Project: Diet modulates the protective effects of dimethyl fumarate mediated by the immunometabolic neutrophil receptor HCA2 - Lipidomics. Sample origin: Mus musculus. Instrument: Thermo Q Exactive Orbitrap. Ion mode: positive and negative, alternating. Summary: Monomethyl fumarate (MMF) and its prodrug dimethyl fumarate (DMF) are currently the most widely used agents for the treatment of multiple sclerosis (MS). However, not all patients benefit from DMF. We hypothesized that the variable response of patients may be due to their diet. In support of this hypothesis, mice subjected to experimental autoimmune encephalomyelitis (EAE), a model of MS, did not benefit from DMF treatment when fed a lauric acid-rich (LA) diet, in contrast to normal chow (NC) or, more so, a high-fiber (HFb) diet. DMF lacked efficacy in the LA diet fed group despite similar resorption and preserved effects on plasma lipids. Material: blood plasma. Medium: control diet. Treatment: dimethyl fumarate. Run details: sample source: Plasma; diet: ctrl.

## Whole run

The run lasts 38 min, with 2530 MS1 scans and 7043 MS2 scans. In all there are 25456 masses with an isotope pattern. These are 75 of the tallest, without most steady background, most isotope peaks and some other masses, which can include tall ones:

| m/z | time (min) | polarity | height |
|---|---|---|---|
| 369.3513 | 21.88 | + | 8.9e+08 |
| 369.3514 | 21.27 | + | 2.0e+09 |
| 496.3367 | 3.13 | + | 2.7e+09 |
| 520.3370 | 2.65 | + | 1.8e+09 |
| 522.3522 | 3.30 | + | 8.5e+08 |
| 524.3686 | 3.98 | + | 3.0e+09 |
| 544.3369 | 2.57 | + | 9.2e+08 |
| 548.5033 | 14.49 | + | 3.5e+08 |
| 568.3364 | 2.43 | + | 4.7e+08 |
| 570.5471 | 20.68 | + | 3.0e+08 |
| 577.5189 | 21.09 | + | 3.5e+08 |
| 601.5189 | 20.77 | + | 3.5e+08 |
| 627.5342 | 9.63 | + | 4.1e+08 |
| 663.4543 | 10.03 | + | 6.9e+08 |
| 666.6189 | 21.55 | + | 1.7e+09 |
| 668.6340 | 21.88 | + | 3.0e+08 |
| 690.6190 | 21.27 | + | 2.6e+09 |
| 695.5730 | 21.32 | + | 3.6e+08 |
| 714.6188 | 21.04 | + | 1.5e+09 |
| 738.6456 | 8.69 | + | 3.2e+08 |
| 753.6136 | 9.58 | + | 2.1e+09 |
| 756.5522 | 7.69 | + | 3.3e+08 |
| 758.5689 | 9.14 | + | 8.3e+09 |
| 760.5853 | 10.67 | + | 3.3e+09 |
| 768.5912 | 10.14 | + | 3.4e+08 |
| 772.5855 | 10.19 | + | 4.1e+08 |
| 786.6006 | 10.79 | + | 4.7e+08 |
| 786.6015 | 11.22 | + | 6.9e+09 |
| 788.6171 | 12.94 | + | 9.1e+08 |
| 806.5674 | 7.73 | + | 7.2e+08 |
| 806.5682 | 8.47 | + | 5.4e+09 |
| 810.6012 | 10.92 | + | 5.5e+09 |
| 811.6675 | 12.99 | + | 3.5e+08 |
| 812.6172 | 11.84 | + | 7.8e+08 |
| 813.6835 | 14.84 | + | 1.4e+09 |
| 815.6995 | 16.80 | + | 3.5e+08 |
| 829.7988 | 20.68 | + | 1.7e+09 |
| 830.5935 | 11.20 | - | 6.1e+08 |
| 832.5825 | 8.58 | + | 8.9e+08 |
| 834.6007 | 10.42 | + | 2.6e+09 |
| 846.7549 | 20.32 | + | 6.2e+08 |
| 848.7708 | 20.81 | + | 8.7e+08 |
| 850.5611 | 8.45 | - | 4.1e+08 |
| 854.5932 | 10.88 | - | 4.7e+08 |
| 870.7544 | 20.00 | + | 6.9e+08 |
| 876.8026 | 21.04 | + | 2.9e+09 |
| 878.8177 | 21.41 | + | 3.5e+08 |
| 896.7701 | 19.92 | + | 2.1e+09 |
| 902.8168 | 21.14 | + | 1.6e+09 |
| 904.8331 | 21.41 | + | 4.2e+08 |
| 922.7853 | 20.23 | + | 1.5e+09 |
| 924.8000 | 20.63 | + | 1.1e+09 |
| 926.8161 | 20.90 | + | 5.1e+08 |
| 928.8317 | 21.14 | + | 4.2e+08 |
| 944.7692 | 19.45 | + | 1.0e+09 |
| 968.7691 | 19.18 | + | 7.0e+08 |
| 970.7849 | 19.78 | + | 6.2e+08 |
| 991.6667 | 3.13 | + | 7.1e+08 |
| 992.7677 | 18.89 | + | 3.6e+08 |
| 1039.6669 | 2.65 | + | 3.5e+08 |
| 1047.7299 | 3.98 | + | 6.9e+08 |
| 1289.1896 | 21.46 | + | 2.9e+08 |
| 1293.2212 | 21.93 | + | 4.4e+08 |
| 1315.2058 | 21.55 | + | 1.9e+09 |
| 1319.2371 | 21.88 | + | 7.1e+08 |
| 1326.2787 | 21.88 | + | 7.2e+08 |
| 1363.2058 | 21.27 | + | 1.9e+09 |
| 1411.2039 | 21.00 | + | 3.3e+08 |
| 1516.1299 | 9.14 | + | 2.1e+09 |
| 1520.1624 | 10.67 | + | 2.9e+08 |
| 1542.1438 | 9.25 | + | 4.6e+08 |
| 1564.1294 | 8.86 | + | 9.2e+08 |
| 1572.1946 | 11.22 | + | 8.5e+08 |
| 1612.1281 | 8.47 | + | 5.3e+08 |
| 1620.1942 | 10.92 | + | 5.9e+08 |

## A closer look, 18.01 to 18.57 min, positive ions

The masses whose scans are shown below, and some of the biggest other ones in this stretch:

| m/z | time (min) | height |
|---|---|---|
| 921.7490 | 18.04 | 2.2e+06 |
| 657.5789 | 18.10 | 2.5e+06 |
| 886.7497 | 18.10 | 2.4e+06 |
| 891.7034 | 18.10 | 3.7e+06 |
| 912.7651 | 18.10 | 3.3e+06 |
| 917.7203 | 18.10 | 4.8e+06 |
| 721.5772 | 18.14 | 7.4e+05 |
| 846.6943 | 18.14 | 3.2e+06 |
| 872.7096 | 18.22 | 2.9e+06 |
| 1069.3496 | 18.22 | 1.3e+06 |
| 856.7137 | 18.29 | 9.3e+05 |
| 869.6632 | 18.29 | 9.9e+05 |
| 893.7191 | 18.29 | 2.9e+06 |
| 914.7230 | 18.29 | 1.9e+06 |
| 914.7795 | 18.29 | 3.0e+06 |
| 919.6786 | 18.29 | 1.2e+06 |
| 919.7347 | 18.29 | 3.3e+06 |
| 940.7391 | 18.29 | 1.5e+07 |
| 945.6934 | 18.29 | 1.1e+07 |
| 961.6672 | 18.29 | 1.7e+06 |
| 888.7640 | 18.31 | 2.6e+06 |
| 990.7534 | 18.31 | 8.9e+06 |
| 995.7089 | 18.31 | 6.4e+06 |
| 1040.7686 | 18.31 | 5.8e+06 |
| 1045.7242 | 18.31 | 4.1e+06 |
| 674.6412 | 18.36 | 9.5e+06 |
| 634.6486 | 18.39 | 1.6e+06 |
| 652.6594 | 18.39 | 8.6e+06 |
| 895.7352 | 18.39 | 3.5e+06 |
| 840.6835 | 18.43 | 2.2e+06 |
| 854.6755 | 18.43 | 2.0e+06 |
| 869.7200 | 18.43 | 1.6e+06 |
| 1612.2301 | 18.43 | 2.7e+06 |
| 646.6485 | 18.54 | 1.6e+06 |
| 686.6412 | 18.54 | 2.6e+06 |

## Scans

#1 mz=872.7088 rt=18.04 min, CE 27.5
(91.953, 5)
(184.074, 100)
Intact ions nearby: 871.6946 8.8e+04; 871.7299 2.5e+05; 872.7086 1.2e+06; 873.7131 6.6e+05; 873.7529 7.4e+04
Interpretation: [M+H]+ of PC 42:1, C50H98NO8P (rule-based lipid annotation). Only the total of carbons and double bonds is known.
Peak assignments: 184.074 C5H15NO4P+

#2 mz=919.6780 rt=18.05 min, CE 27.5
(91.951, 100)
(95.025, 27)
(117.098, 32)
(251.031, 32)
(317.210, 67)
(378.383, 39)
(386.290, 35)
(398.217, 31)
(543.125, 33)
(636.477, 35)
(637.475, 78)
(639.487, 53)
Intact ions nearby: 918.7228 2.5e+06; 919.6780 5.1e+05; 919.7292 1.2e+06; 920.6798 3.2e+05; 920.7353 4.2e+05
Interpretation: Tentative composition C59H92NaO6+. Another ion of the same compound would help confirm this. The spectrum may be mixed.

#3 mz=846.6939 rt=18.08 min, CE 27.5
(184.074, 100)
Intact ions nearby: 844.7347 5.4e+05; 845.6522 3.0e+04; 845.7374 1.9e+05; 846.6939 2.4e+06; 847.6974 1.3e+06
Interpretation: Ion C48H97NO8P+, likely [M+H]+ of C48H96NO8P; structure open. (p = 0.99). Likely class: Glycerophospholipids.
Peak assignments: 184.074 C5H15NO4P+

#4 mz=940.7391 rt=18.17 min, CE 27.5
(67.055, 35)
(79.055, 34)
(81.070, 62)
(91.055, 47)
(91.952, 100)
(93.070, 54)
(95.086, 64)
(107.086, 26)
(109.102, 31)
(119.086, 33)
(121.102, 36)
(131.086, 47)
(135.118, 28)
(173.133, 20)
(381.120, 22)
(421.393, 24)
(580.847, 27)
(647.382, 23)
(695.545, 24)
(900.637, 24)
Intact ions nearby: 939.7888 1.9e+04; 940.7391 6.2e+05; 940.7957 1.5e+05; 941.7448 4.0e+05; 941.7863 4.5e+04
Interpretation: Ion formula C61H98NO6+; adduct and structure open. (p = 0.92).
Peak assignments: 67.055 C5H7+; 79.055 C6H7+; 81.070 C6H9+; 91.055 C7H7+; 93.070 C7H9+; 95.086 C7H11+; 107.086 C8H11+; 109.102 C8H13+; 119.086 C9H11+; 121.102 C9H13+; 131.086 C10H11+; 135.118 C10H15+; 173.133 C13H17+; 381.120 C21H19NO6+•; 695.545 C48H71O3+

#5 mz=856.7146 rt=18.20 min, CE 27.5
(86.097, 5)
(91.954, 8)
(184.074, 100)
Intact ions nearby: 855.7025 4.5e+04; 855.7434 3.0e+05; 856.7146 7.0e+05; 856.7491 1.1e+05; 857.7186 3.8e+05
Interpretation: [M+H]+ of PC O-42:2, C50H98NO7P (rule-based lipid annotation). Sum composition; the individual chains are not resolved.
Peak assignments: 86.097 C5H12N+; 184.074 C5H15NO4P+

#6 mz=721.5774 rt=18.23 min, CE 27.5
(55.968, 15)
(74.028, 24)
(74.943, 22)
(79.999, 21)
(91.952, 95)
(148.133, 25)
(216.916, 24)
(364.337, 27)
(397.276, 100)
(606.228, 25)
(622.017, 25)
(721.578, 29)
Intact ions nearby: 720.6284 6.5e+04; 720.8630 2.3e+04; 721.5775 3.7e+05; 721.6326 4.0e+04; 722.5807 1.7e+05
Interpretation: Tentative composition C42H82NaO5S+. Another ion of the same compound would help confirm this. Some main peaks are unassigned, so the spectrum may be mixed.

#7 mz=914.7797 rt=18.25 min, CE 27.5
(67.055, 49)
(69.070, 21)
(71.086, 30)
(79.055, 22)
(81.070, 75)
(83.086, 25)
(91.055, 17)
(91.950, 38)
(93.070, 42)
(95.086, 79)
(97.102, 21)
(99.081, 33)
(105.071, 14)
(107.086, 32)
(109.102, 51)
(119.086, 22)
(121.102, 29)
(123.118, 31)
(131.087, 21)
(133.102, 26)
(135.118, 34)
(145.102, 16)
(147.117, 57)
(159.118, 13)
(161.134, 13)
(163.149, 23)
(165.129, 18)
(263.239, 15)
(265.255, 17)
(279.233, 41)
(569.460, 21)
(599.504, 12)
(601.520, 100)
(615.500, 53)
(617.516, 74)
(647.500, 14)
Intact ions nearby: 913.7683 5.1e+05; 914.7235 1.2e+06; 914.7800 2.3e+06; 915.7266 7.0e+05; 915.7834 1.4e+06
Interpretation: Tentative composition C57H104NO7+.
Peak assignments: 67.055 C5H7+; 69.070 C5H9+; 71.086 C5H11+; 79.055 C6H7+; 81.070 C6H9+; 83.086 C6H11+; 91.055 C7H7+; 93.070 C7H9+; 95.086 C7H11+; 97.102 C7H13+; 99.081 C6H11O+; 105.071 C8H9+; 107.086 C8H11+; 109.102 C8H13+; 119.086 C9H11+; 121.102 C9H13+; 123.118 C9H15+; 131.087 C10H11+; 133.102 C10H13+; 135.118 C10H15+; 145.102 C11H13+; 147.117 C11H15+; 159.118 C12H15+; 161.134 C12H17+; 163.149 C12H19+; 165.129 C11H17O+; 263.239 C18H31O+; 265.255 C18H33O+; 279.233 C18H31O2+; 569.460 C37H61O4+; 599.504 C39H67O4+; 601.520 C39H69O4+; 615.500 C39H67O5+; 617.516 C39H69O5+

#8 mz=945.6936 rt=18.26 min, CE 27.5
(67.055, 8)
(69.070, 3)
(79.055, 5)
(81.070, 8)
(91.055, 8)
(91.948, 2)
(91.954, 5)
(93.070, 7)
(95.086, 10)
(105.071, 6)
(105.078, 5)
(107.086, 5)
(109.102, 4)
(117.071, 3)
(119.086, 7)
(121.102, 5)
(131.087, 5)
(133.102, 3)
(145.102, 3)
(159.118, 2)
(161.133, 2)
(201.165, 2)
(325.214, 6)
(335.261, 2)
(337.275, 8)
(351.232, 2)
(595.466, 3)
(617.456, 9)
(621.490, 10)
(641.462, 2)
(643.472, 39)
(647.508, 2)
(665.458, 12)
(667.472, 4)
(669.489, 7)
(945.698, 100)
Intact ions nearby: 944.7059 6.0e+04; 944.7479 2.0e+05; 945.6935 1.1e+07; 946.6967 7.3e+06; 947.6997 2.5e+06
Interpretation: Comes out with scan 4, and the two masses fit one molecule, C61H94O6, as [M+NH4]+ there and [M+Na]+ here. So this ion is probably C61H94NaO6+.
Peak assignments: 67.055 C5H7+; 69.070 C5H9+; 79.055 C6H7+; 81.070 C6H9+; 91.055 C7H7+; 93.070 C7H9+; 95.086 C7H11+; 105.071 C8H9+; 107.086 C8H11+; 109.102 C8H13+; 117.071 C9H9+; 119.086 C9H11+; 121.102 C9H13+; 131.087 C10H11+; 133.102 C10H13+; 145.102 C11H13+; 159.118 C12H15+; 161.133 C12H17+; 201.165 C15H21+; 325.214 C20H30NaO2+; 335.261 C21H35O3+; 641.462 C43H61O4+; 945.698 C61H94NaO6+ (precursor)

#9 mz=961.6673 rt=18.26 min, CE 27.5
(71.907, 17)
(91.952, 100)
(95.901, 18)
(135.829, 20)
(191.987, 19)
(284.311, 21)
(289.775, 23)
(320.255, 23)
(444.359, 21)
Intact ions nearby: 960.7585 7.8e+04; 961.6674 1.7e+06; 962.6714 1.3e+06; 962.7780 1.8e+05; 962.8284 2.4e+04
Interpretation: Appears at about the same time as scan 4, and together they fit one molecule, C61H94O6, as [M+NH4]+ there and [M+K]+ here. So this ion is probably C61H94KO6+.

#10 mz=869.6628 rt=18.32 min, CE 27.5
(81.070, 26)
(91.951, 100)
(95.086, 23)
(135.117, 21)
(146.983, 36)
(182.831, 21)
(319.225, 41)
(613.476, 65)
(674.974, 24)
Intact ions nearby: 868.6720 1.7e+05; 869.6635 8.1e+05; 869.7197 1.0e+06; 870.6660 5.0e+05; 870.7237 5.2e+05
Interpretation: Ion formula C55H90NaO6+; adduct and structure open. Another ion of the same compound would help confirm this. The spectrum may be mixed.

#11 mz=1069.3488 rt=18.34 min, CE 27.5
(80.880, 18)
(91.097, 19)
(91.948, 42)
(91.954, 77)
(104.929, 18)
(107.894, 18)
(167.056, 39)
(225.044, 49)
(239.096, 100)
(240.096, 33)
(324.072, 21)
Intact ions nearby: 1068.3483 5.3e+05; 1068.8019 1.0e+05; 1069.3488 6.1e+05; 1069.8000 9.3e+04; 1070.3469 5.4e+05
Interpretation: Likely siloxane background ion. A better scan would help confirm this. (p = 0.93)

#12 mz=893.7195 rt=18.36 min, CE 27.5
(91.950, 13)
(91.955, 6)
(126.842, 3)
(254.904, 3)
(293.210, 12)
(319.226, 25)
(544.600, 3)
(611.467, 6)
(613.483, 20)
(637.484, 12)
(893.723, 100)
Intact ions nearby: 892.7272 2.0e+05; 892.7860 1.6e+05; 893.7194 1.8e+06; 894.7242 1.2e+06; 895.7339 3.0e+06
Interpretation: Tentative composition C55H98NaO7+.
Peak assignments: 637.484 C39H66NaO5+; 893.723 C55H98NaO7+ (precursor)

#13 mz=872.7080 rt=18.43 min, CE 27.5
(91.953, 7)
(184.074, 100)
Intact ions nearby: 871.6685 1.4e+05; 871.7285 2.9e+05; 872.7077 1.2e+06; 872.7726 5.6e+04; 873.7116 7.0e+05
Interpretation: PC 42:1, C50H98NO8P, [M+H]+; phosphatidylcholine by its class-specific fragments. Only the total of carbons and double bonds is known.
Peak assignments: 184.074 C5H15NO4P+

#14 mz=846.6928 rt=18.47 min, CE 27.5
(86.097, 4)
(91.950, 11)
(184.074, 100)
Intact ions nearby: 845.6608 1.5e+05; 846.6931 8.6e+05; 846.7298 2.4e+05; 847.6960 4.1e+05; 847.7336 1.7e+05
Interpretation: Fragments are those of a phosphatidylcholine. Mass fits PC 40:0, C48H96NO8P, as [M+H]+.
Peak assignments: 86.097 C5H12N+; 184.074 C5H15NO4P+

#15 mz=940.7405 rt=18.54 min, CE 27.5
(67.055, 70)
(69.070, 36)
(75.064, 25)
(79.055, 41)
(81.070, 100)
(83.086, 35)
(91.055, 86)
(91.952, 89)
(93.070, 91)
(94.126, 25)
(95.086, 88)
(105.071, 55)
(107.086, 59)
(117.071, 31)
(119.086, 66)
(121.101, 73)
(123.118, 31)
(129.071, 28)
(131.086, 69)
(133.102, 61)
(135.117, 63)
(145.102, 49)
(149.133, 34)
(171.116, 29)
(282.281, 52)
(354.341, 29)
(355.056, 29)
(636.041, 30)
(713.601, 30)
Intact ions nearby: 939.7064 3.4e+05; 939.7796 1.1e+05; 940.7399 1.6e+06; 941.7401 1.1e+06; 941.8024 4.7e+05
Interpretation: Ion formula C61H98NO6+; adduct and structure open. (p = 0.92). Likely class: Glycerolipids.
Peak assignments: 67.055 C5H7+; 69.070 C5H9+; 79.055 C6H7+; 81.070 C6H9+; 83.086 C6H11+; 91.055 C7H7+; 93.070 C7H9+; 95.086 C7H11+; 105.071 C8H9+; 107.086 C8H11+; 117.071 C9H9+; 119.086 C9H11+; 121.101 C9H13+; 123.118 C9H15+; 129.071 C10H9+; 131.086 C10H11+; 133.102 C10H13+; 135.117 C10H15+; 145.102 C11H13+; 149.133 C11H17+; 171.116 C13H15+; 282.281 C18H36NO+; 713.601 C45H79NO5+•

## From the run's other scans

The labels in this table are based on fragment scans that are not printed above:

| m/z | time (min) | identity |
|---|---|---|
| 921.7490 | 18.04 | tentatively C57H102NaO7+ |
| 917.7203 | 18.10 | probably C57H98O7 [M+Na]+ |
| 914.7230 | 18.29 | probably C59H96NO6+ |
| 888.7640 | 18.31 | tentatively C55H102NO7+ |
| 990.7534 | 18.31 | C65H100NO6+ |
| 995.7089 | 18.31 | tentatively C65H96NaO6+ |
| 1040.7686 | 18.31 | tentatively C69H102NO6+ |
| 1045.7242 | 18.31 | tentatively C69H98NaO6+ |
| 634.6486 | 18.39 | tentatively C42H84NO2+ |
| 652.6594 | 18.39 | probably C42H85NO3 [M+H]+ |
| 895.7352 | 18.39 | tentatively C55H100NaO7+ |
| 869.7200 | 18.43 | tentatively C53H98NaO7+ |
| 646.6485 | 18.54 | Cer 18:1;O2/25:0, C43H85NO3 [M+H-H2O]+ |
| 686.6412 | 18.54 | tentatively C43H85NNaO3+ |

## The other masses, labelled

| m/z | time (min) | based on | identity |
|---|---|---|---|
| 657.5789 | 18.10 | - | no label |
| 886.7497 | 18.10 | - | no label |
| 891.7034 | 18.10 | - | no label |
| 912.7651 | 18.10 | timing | probably [M+NH4]+ of the molecule that gives 917.7203 (C57H98O7) |
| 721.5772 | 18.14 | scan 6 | tentatively C42H82NaO5S+ (the spectrum may be mixed) |
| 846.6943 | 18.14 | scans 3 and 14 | PC 40:0, C48H96NO8P [M+H]+ |
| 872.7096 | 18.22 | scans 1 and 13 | PC 42:1, C50H98NO8P [M+H]+ |
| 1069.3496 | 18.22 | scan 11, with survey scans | probably an isotope peak of 1068.3489 |
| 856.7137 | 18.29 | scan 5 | PC O-42:2, C50H98NO7P [M+H]+ |
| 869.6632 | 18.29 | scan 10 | probably C55H90NaO6+ (the spectrum may be mixed) |
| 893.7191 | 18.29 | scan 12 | tentatively C55H98NaO7+ |
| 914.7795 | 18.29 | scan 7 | tentatively C57H104NO7+ |
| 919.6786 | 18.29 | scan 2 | tentatively C59H92NaO6+ (the spectrum may be mixed) |
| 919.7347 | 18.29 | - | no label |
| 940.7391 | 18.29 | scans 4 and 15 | C61H98NO6+, which with 945.6934 and 961.6672 fits [M+NH4]+ of C61H94O6 |
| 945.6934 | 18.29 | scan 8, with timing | probably [M+Na]+ of the molecule that gives 940.7391 (C61H94O6) |
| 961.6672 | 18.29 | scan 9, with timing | probably [M+K]+ of the molecule that gives 940.7391 (C61H94O6) |
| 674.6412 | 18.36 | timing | probably [M+Na]+ of the molecule that gives 652.6594 (C42H85NO3) |
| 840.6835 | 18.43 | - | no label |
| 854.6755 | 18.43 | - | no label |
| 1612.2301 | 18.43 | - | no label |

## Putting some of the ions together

- At 18.10 min, 2 masses probably come from one molecule, C57H98O7: 917.7203 [M+Na]+ and 912.7651 [M+NH4]+.
- At 18.29 min, 3 masses probably come from one molecule, C61H94O6: 940.7391 [M+NH4]+, 945.6934 [M+Na]+ and 961.6672 [M+K]+.
- At 18.39 min, 2 masses probably come from one molecule, C42H85NO3: 652.6594 [M+H]+ and 674.6412 [M+Na]+.